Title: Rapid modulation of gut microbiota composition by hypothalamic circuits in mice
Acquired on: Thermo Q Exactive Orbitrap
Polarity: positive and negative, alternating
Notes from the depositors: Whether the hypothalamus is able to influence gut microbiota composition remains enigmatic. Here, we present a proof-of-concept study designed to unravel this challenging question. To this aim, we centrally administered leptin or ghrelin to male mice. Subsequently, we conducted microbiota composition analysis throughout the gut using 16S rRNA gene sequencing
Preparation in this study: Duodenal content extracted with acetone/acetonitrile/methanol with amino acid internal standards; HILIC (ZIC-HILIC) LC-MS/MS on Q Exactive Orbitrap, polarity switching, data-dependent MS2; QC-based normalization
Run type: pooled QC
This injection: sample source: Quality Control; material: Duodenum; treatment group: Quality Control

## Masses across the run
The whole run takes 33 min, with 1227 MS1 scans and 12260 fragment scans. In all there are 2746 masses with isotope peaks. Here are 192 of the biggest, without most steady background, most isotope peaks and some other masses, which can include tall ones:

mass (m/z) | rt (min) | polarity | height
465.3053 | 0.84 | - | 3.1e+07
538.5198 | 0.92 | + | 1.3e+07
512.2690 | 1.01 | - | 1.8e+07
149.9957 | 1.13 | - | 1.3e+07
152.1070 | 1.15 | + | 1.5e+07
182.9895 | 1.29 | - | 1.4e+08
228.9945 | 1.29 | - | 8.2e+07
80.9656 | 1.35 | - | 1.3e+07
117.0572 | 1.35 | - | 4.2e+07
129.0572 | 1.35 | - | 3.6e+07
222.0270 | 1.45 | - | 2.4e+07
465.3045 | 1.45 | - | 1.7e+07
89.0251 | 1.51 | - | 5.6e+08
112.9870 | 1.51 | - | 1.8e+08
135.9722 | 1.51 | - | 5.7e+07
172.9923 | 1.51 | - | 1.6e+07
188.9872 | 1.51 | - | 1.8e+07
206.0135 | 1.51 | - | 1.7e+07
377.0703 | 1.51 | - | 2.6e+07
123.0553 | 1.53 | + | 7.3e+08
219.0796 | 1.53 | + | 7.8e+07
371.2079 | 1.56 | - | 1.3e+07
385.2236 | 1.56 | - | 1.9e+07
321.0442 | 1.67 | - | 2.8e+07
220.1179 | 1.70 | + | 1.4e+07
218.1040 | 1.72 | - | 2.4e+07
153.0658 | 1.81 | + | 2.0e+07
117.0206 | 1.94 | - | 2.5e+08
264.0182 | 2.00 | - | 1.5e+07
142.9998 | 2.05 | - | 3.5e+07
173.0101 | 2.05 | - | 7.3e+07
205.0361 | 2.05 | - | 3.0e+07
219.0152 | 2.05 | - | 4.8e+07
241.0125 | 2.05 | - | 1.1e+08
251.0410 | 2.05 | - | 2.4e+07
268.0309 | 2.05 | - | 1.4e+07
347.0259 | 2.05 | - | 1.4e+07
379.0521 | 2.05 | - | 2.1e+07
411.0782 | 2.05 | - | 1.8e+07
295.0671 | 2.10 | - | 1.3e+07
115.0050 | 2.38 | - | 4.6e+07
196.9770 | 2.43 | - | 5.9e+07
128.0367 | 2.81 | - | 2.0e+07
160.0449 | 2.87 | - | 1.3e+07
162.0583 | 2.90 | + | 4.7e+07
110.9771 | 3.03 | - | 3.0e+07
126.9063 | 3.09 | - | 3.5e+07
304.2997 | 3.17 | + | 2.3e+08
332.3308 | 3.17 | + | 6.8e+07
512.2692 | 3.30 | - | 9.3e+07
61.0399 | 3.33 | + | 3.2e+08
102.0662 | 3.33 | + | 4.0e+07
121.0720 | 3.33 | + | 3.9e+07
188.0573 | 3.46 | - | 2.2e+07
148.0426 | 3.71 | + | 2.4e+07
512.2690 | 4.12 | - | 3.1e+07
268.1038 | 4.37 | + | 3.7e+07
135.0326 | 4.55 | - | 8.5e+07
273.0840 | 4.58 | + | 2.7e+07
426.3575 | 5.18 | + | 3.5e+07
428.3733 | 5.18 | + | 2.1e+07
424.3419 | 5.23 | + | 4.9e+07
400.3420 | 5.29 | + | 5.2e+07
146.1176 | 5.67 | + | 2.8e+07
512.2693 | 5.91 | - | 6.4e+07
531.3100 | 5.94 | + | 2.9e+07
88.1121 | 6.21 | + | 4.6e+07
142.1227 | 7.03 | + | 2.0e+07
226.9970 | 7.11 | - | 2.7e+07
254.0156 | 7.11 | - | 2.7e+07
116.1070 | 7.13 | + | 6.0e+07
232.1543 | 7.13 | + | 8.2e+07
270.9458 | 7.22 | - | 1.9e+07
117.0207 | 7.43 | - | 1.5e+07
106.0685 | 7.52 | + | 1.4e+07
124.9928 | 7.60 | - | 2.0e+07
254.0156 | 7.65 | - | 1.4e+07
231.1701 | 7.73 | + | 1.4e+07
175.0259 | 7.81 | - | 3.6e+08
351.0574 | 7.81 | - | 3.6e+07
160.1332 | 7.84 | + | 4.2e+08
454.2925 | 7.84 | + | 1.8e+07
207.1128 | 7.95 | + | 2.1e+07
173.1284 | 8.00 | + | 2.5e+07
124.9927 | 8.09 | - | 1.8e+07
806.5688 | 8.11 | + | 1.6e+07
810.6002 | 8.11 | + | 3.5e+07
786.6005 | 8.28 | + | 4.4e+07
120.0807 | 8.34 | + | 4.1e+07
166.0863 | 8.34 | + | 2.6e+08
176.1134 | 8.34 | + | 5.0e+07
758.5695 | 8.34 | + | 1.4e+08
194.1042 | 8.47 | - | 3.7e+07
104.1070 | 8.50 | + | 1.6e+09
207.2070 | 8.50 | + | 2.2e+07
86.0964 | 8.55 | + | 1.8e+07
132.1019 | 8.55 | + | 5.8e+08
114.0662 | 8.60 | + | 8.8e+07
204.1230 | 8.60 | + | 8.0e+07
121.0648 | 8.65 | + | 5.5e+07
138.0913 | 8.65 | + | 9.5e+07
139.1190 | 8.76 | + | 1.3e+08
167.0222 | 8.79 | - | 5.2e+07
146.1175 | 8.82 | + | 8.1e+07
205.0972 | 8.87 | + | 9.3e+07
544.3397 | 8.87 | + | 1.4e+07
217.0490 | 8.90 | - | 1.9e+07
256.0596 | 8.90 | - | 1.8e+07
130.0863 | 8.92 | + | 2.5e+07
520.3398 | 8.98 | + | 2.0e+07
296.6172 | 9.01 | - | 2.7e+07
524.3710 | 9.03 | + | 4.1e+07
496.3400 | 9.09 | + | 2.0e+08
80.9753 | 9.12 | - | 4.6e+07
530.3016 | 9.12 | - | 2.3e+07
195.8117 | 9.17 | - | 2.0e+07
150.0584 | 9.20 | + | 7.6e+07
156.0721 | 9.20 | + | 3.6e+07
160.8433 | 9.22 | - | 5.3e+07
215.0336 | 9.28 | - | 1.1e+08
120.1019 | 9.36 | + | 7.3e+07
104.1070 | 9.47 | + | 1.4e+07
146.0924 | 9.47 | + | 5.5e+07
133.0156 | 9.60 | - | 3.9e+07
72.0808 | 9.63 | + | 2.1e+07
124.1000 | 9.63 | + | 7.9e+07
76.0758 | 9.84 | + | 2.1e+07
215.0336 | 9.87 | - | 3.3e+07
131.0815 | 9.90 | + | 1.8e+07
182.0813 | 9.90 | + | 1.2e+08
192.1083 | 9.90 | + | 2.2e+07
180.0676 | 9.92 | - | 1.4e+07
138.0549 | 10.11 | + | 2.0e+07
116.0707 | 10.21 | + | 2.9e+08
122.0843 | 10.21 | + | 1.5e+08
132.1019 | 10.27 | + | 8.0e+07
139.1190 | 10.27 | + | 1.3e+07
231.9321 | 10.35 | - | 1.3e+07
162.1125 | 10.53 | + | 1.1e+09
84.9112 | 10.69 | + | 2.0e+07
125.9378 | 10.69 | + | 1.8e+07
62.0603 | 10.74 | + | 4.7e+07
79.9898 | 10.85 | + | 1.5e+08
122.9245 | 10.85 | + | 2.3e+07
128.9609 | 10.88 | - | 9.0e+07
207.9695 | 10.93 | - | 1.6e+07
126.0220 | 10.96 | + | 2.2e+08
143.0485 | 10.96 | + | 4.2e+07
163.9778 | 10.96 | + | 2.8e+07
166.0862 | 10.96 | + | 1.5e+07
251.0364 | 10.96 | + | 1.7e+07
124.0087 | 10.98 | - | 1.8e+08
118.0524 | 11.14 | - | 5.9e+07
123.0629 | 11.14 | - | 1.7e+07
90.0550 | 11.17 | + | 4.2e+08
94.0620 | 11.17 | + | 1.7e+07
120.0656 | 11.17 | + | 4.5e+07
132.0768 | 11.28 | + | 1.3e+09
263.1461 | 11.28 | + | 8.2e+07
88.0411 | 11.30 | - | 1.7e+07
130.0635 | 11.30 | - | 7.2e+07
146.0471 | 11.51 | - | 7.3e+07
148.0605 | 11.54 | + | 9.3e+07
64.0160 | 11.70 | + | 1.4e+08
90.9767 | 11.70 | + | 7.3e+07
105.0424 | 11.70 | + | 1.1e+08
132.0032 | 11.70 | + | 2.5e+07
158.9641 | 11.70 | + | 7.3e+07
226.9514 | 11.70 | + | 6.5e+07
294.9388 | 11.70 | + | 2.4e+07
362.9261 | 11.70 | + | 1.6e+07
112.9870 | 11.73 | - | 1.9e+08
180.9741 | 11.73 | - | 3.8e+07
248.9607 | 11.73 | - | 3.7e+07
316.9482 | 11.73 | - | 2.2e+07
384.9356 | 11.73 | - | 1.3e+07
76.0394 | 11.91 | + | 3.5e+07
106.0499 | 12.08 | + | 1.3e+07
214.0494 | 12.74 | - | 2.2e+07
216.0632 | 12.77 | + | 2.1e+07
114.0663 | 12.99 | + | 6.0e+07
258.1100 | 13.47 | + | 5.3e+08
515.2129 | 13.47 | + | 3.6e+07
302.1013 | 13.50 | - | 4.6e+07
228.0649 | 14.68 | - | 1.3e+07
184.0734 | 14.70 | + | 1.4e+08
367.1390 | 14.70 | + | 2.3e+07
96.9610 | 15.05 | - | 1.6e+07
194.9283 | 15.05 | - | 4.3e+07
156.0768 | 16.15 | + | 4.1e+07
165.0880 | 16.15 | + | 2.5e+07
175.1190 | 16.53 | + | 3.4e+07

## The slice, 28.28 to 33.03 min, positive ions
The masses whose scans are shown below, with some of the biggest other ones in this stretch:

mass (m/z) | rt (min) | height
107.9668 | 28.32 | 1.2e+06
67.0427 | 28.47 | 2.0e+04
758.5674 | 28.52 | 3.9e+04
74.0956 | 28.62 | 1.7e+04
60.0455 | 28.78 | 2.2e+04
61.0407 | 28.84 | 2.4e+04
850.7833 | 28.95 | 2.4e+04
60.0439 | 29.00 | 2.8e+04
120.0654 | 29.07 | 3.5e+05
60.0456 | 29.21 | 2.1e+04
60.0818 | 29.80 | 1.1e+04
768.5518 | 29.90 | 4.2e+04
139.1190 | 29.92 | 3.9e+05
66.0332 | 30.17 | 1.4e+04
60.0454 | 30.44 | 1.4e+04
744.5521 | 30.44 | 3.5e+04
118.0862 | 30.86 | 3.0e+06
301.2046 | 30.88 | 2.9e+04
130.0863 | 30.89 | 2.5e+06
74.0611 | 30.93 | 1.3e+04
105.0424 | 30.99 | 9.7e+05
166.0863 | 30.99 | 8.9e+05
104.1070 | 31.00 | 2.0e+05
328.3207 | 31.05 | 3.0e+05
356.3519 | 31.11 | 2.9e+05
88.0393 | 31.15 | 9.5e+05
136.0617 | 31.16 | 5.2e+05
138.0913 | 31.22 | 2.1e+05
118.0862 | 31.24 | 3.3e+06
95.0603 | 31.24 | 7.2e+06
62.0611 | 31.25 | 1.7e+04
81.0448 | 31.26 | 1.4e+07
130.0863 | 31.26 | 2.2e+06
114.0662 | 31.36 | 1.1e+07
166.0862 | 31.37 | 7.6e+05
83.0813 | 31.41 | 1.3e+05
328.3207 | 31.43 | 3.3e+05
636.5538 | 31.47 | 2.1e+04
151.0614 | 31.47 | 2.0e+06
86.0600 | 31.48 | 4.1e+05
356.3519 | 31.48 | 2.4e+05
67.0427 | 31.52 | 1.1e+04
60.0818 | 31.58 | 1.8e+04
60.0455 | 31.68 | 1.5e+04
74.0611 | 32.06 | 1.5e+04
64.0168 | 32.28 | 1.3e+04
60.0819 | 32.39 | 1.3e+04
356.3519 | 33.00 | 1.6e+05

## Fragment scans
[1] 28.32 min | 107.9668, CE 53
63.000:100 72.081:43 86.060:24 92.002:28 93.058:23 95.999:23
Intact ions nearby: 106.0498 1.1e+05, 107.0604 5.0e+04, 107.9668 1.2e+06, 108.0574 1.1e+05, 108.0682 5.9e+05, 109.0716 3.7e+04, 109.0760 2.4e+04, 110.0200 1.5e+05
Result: Formula: undetermined. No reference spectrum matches.

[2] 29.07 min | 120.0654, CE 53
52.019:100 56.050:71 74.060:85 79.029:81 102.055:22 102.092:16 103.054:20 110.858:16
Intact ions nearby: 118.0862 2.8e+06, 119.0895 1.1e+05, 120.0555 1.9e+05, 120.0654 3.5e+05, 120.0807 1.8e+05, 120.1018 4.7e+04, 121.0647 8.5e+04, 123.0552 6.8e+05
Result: Tentatively threonine, CC(O)C(N)C(=O)O or a related isomer (C4H9NO3, [M+H]+). Class: Carboxylic acids and derivatives. The spectrum may be mixed.
Peak formulas, by exact mass:
52.019: C3H2N+
56.050: C3H6N+ loss of CH2O2 + H2O
74.060: C3H8NO+ loss of CH2O2
102.055: C4H8NO2+ loss of H2O
Structure candidates for C4H9NO3 [M+H]+, most likely first:
threonine, CC(O)C(N)C(=O)O, p=31%
O=C(O)CNCCO, p=10%
Homoserine, NC(CCO)C(=O)O, p=7%
other, p=52%

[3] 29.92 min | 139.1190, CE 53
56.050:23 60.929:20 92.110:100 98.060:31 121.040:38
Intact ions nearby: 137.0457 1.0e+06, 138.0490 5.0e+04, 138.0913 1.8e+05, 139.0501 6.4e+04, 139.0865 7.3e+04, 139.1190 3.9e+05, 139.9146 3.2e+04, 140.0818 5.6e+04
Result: Formula: undetermined. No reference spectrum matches.

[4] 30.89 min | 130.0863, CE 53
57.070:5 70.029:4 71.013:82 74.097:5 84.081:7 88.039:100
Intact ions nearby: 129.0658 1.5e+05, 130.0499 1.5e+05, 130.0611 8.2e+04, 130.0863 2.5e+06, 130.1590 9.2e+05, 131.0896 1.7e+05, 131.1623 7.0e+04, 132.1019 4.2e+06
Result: Likely formula C6H11NO2 ([M+H]+, ion C6H12NO2+).
Peak formulas, by exact mass:
57.070: C4H9+ loss of C2H3NO2
70.029: C3H4NO+ loss of C3H8O
71.013: C3H3O2+ loss of C3H9N
74.097: C4H12N+ loss of C2O2
84.081: C5H10N+ loss of CH2O2
88.039: C3H6NO2+ loss of C3H6
Structure candidates for C6H11NO2 [M+H]+, most likely first:
CC(C)NC(=O)C=CO (in silico), p=9%
3-propoxyprop-2-enamide, CCCOC=CC(N)=O, p=3%
3-hydroxy-N-propylprop-2-enamide, CCCNC(=O)C=CO, p=3%
other, p=85%

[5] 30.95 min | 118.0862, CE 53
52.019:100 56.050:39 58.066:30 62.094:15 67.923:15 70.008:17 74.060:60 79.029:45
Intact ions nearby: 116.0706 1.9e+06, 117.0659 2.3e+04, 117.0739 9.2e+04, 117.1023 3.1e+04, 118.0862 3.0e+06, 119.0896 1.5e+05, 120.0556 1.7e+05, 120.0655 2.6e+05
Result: The ion is C5H12NO2+.
Peak formulas, by exact mass:
52.019: C3H2N+
56.050: C3H6N+ loss of C2H6O2
58.066: C3H8N+ loss of C2H4O2
74.060: C3H8NO+ loss of C2H4O

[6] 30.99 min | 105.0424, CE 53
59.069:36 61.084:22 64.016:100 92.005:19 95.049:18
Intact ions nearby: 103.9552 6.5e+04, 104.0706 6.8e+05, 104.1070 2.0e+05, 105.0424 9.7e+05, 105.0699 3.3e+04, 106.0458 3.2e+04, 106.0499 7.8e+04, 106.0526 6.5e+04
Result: The ion is C4H6N2Na+. This ion alone may not settle the call.
Peak formulas, by exact mass:
64.016: C2H3NNa+ loss of C2H3N

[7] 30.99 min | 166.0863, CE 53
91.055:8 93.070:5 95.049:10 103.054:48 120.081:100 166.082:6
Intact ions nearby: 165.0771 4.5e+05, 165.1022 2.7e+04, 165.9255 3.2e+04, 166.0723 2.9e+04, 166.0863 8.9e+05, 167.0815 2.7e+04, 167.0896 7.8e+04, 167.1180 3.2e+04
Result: Neutral formula C9H11NO2 ([M+H]+); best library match Phenylalanine, SMILES NC(Cc1ccccc1)C(=O)O. Regioisomers cannot be ruled out by MS2.
Peak formulas, by exact mass:
91.055: C7H7+ benzyl/tropylium
93.070: C7H9+ loss of C2H3NO2
95.049: C6H7O+ loss of C3H5NO
103.054: C8H7+ loss of CH5NO2
120.081: C8H10N+ phenylalanine immonium

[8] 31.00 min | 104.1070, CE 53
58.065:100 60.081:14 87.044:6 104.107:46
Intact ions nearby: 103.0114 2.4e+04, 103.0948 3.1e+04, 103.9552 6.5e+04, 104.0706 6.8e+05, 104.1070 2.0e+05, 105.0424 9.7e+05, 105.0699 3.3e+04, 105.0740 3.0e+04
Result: The ion is C5H14NO+. Class: Organonitrogen compounds.
Peak formulas, by exact mass:
58.065: C3H8N+ loss of C2H6O
60.081: C3H10N+ loss of C2H4O
104.107: C5H14NO+ precursor

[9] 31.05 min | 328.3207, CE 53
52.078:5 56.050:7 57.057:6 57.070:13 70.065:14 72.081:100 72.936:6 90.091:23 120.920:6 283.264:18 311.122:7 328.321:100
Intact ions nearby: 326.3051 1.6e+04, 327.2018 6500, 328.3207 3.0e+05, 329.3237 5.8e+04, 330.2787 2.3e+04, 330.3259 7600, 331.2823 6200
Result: Likely formula C20H41NO2 ([M+H]+, ion C20H42NO2+). Class: Fatty Acyls.
Peak formulas, by exact mass:
56.050: C3H6N+
57.070: C4H9+
70.065: C4H8N+
72.081: C4H10N+
90.091: C4H12NO+
283.264: C18H35O2+ loss of C2H7N
328.321: C20H42NO2+ precursor
Structure candidates for C20H41NO2 [M+H]+, most likely first:
2-(dimethylamino)ethyl hexadecanoate, CCCCCCCCCCCCCCCC(=O)OCCN(C)C, p=16%
1-(dimethylamino)ethyl hexadecanoate, CCCCCCCCCCCCCCCC(=O)OC(C)N(C)C, p=9%
other, p=75%

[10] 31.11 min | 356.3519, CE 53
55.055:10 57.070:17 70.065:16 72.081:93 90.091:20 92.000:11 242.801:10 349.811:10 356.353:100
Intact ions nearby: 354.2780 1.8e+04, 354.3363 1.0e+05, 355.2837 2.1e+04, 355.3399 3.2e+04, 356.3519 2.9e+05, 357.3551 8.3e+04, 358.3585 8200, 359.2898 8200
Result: Likely formula C22H45NO2 ([M+H]+, ion C22H46NO2+). Class: Fatty Acyls.
Peak formulas, by exact mass:
55.055: C4H7+
57.070: C4H9+
70.065: C4H8N+
72.081: C4H10N+
90.091: C4H12NO+
356.353: C22H46NO2+ precursor
Structure candidates for C22H45NO2 [M+H]+, most likely first:
2-(dimethylamino)ethyl octadecanoate, CCCCCCCCCCCCCCCCCC(=O)OCCN(C)C, p=28%
1-(dimethylamino)ethyl octadecanoate, CCCCCCCCCCCCCCCCCC(=O)OC(C)N(C)C, p=4%
other, p=68%

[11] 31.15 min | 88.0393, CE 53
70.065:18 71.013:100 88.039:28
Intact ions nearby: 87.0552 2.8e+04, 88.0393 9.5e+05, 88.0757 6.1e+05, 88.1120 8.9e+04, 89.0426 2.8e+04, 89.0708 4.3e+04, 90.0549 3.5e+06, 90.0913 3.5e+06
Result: The ion is C3H6NO2+.
Peak formulas, by exact mass:
71.013: C3H3O2+ loss of NH3
88.039: C3H6NO2+ precursor

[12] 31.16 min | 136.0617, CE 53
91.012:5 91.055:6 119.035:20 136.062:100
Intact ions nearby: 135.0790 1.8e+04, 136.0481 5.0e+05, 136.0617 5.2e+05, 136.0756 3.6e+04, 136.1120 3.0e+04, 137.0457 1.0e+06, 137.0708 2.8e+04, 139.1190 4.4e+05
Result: The ion is C5H6N5+.
Peak formulas, by exact mass:
119.035: C5H3N4+ loss of NH3
136.062: C5H6N5+ precursor

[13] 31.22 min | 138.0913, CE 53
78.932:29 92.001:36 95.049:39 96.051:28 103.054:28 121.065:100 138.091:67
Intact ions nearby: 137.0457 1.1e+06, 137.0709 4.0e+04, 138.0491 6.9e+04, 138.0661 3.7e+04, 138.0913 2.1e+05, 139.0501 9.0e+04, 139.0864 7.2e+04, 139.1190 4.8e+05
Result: The ion is C8H12NO+.
Peak formulas, by exact mass:
95.049: C6H7O+ loss of C2H5N
103.054: C8H7+ loss of H2O + NH3
121.065: C8H9O+ loss of NH3
138.091: C8H12NO+ precursor

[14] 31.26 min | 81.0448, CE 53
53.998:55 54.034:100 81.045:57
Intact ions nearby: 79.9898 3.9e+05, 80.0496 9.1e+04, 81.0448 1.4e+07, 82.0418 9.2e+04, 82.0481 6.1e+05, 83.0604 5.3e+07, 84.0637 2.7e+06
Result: Likely formula C4H4N2 ([M+H]+, ion C4H5N2+).
Peak formulas, by exact mass:
54.034: C3H4N+ loss of HCN
81.045: C4H5N2+ precursor

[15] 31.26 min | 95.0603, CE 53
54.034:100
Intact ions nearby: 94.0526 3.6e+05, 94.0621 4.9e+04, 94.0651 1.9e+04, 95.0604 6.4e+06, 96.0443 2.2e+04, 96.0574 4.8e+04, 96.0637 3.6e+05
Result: The ion is C5H7N2+.
Peak formulas, by exact mass:
54.034: C3H4N+ loss of C2H3N

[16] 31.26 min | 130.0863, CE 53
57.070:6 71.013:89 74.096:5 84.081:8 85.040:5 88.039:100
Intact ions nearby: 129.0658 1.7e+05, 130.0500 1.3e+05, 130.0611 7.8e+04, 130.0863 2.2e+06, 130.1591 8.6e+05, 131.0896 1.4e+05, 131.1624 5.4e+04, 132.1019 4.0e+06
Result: Likely formula C6H11NO2 ([M+H]+, ion C6H12NO2+).
Peak formulas, by exact mass:
57.070: C4H9+ loss of C2H3NO2
71.013: C3H3O2+ loss of C3H9N
74.096: C4H12N+ loss of C2O2
84.081: C5H10N+ loss of CH2O2
88.039: C3H6NO2+ loss of C3H6
Structure candidates for C6H11NO2 [M+H]+, most likely first:
CC(C)NC(=O)C=CO (in silico), p=9%
3-propoxyprop-2-enamide, CCCOC=CC(N)=O, p=3%
3-hydroxy-N-propylprop-2-enamide, CCCNC(=O)C=CO, p=3%
other, p=85%

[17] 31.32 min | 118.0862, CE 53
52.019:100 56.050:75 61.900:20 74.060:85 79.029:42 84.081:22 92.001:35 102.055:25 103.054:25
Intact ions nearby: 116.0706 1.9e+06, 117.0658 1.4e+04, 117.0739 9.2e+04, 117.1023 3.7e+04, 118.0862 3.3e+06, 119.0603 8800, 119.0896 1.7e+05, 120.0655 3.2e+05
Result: The ion is C5H12NO2+.
Peak formulas, by exact mass:
52.019: C3H2N+
56.050: C3H6N+ loss of C2H6O2
74.060: C3H8NO+ loss of C2H4O
102.055: C4H8NO2+ loss of CH4

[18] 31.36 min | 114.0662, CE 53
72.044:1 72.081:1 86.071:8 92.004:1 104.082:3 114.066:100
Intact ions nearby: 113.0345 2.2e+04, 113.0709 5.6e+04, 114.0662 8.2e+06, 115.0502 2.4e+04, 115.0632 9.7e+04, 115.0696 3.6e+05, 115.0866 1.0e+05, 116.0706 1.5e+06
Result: The ion is C4H8N3O+.
Peak formulas, by exact mass:
72.044: C3H6NO+ loss of CH2N2
86.071: C3H8N3+ loss of CO
114.066: C4H8N3O+ precursor
Structure candidates, most likely first:
Creatinine, Cn1cc(O)nc1N as [M+H]+, p=14%
Creatine, CN(CC(=O)O)C(=N)N as [M+H-H2O]+, p=12%
other, p=74%

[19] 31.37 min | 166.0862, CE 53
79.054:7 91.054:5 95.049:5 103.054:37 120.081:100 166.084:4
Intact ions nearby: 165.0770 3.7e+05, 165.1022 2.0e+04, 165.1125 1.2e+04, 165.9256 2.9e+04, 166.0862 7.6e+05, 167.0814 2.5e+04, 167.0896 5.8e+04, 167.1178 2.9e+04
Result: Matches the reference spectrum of Phenylalanine. Formula C9H11NO2, ion [M+H]+, structure NC(Cc1ccccc1)C(=O)O.
Peak formulas, by exact mass:
79.054: C6H7+ loss of C3H5NO2
91.054: C7H7+ benzyl/tropylium
95.049: C6H7O+ loss of C3H5NO
103.054: C8H7+ loss of CH5NO2
120.081: C8H10N+ phenylalanine immonium

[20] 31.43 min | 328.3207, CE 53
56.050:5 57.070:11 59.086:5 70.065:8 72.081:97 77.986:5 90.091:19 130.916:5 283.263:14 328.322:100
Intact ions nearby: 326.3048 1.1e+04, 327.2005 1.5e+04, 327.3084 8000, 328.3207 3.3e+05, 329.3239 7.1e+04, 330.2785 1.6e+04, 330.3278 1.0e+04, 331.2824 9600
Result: Likely formula C20H41NO2 ([M+H]+, ion C20H42NO2+). Class: Fatty Acyls.
Peak formulas, by exact mass:
56.050: C3H6N+
57.070: C4H9+
59.086: C4H11+
70.065: C4H8N+
72.081: C4H10N+
90.091: C4H12NO+
283.263: C18H35O2+ loss of C2H7N
328.322: C20H42NO2+ precursor
Structure candidates for C20H41NO2 [M+H]+, most likely first:
2-(dimethylamino)ethyl hexadecanoate, CCCCCCCCCCCCCCCC(=O)OCCN(C)C, p=16%
1-(dimethylamino)ethyl hexadecanoate, CCCCCCCCCCCCCCCC(=O)OC(C)N(C)C, p=9%
other, p=75%

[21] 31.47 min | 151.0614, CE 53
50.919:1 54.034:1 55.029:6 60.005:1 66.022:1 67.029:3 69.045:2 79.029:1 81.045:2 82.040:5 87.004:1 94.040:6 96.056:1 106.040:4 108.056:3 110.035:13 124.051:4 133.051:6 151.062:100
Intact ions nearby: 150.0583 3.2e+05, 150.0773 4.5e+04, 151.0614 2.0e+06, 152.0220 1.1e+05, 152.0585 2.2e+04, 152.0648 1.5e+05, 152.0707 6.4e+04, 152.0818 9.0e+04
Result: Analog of Hypoxanthine (O=c1[nH]cnc2[nH]cnc12); mass difference +14.0157, +CH2. So [M+H]+ of C6H6N4O. The link is tentative.
Peak formulas, by exact mass:
54.034: C3H4N+ loss of C3H3N3O
55.029: C2H3N2+ loss of C4H4N2O
67.029: C3H3N2+ loss of C3H4N2O
69.045: C3H5N2+ loss of C3H2N2O
79.029: C4H3N2+ loss of C2H4N2O
81.045: C4H5N2+ loss of C2H2N2O
82.040: C3H4N3+ loss of C3H3NO
94.040: C4H4N3+ loss of C2H3NO
96.056: C4H6N3+ loss of C2HNO
106.040: C5H4N3+ loss of CH3NO
108.056: C5H6N3+ loss of HNCO
110.035: C4H4N3O+ loss of C2H3N
124.051: C5H6N3O+ loss of HCN
133.051: C6H5N4+ loss of H2O
151.062: C6H7N4O+ precursor

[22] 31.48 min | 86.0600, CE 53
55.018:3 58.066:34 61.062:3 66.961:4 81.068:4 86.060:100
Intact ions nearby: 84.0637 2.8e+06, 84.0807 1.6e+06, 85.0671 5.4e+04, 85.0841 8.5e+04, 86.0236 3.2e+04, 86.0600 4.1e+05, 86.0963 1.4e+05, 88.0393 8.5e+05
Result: The ion is C4H8NO+.
Peak formulas, by exact mass:
55.018: C3H3O+ loss of CH5N
58.066: C3H8N+ loss of CO
86.060: C4H8NO+ precursor
Structure candidates for C4H7NO [M+H]+, most likely first:
1,3-dimethylaziridin-2-one, CC1C(=O)N1C, p=24%
3-ethylaziridin-2-one, CCC1NC1=O, p=4%
2,3-dihydrofuran-4-amine, NC1=COCC1, p=3%
other, p=69%

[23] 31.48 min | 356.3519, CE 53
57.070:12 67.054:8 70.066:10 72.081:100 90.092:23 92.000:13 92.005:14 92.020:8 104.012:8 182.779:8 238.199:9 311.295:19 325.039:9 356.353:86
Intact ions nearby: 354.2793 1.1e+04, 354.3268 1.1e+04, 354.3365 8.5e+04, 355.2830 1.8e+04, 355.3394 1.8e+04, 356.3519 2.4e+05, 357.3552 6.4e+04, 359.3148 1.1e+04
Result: Likely formula C22H45NO2 ([M+H]+, ion C22H46NO2+). Class: Fatty Acyls.
Peak formulas, by exact mass:
57.070: C4H9+
67.054: C5H7+
70.066: C4H8N+
72.081: C4H10N+
90.092: C4H12NO+
311.295: C20H39O2+ loss of C2H7N
356.353: C22H46NO2+ precursor
Structure candidates for C22H45NO2 [M+H]+, most likely first:
2-(dimethylamino)ethyl octadecanoate, CCCCCCCCCCCCCCCCCC(=O)OCCN(C)C, p=28%
1-(dimethylamino)ethyl octadecanoate, CCCCCCCCCCCCCCCCCC(=O)OC(C)N(C)C, p=4%
other, p=68%

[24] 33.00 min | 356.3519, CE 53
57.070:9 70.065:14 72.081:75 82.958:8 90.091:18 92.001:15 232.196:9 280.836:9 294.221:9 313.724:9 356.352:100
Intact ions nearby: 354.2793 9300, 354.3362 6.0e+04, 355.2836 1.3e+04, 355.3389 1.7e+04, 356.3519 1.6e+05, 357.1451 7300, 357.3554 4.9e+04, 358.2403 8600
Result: Likely formula C22H45NO2 ([M+H]+, ion C22H46NO2+).
Peak formulas, by exact mass:
57.070: C4H9+
70.065: C4H8N+
72.081: C4H10N+
90.091: C4H12NO+
356.352: C22H46NO2+ precursor
Structure candidates for C22H45NO2 [M+H]+, most likely first:
2-(dimethylamino)ethyl octadecanoate, CCCCCCCCCCCCCCCCCC(=O)OCCN(C)C, p=21%
other, p=79%

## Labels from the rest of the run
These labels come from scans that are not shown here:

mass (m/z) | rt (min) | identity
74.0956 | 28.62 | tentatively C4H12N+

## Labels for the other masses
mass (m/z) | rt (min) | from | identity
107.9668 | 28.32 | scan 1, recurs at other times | no label (perhaps background, or a peak's tail)
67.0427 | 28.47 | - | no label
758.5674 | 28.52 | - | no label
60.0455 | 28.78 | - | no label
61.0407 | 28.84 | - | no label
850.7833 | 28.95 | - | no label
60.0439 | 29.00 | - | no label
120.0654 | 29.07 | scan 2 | tentatively threonine or an isomer, C4H9NO3 [M+H]+ (the spectrum may be mixed)
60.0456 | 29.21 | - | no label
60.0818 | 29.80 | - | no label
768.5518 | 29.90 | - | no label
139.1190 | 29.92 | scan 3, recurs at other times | no label (perhaps background, or a peak's tail)
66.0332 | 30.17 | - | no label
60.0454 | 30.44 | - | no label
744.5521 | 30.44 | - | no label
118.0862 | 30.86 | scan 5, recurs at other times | C5H12NO2+ (perhaps background, or a peak's tail)
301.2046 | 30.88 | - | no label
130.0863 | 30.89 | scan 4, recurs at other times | probably C6H11NO2 [M+H]+ (perhaps background, or a peak's tail)
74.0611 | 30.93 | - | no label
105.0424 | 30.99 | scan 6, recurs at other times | probably C4H6N2Na+ (perhaps background, or a peak's tail)
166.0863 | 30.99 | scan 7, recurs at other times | putatively Phenylalanine, C9H11NO2 [M+H]+ (perhaps background, or a peak's tail)
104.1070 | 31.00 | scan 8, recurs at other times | C5H14NO+ (perhaps background, or a peak's tail)
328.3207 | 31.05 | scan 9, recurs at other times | probably C20H41NO2 [M+H]+ (perhaps background, or a peak's tail)
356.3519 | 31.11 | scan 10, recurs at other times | probably C22H45NO2 [M+H]+ (perhaps background, or a peak's tail)
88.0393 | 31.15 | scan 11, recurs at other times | C3H6NO2+ (perhaps background, or a peak's tail)
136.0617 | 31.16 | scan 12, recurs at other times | C5H6N5+ (perhaps background, or a peak's tail)
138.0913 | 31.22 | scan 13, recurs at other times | C8H12NO+ (perhaps background, or a peak's tail)
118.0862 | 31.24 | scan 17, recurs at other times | C5H12NO2+ (perhaps background, or a peak's tail)
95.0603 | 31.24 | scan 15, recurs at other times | C5H7N2+ (perhaps background, or a peak's tail)
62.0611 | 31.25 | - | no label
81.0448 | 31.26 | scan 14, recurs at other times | probably C4H4N2 [M+H]+ (perhaps background, or a peak's tail)
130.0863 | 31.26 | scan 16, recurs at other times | probably C6H11NO2 [M+H]+ (perhaps background, or a peak's tail)
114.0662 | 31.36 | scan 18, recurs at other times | C4H8N3O+ (perhaps background, or a peak's tail)
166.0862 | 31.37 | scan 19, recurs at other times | putatively Phenylalanine, C9H11NO2 [M+H]+ (perhaps background, or a peak's tail)
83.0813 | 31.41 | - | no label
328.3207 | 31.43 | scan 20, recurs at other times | probably C20H41NO2 [M+H]+ (perhaps background, or a peak's tail)
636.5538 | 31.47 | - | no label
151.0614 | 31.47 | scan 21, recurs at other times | probably C6H6N4O [M+H]+ (perhaps background, or a peak's tail)
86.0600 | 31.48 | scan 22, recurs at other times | C4H8NO+ (perhaps background, or a peak's tail)
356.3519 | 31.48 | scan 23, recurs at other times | probably C22H45NO2 [M+H]+ (perhaps background, or a peak's tail)
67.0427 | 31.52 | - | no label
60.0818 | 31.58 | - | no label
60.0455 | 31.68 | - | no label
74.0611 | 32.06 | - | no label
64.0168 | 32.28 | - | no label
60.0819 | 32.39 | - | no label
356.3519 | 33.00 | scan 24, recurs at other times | probably C22H45NO2 [M+H]+ (perhaps background, or a peak's tail)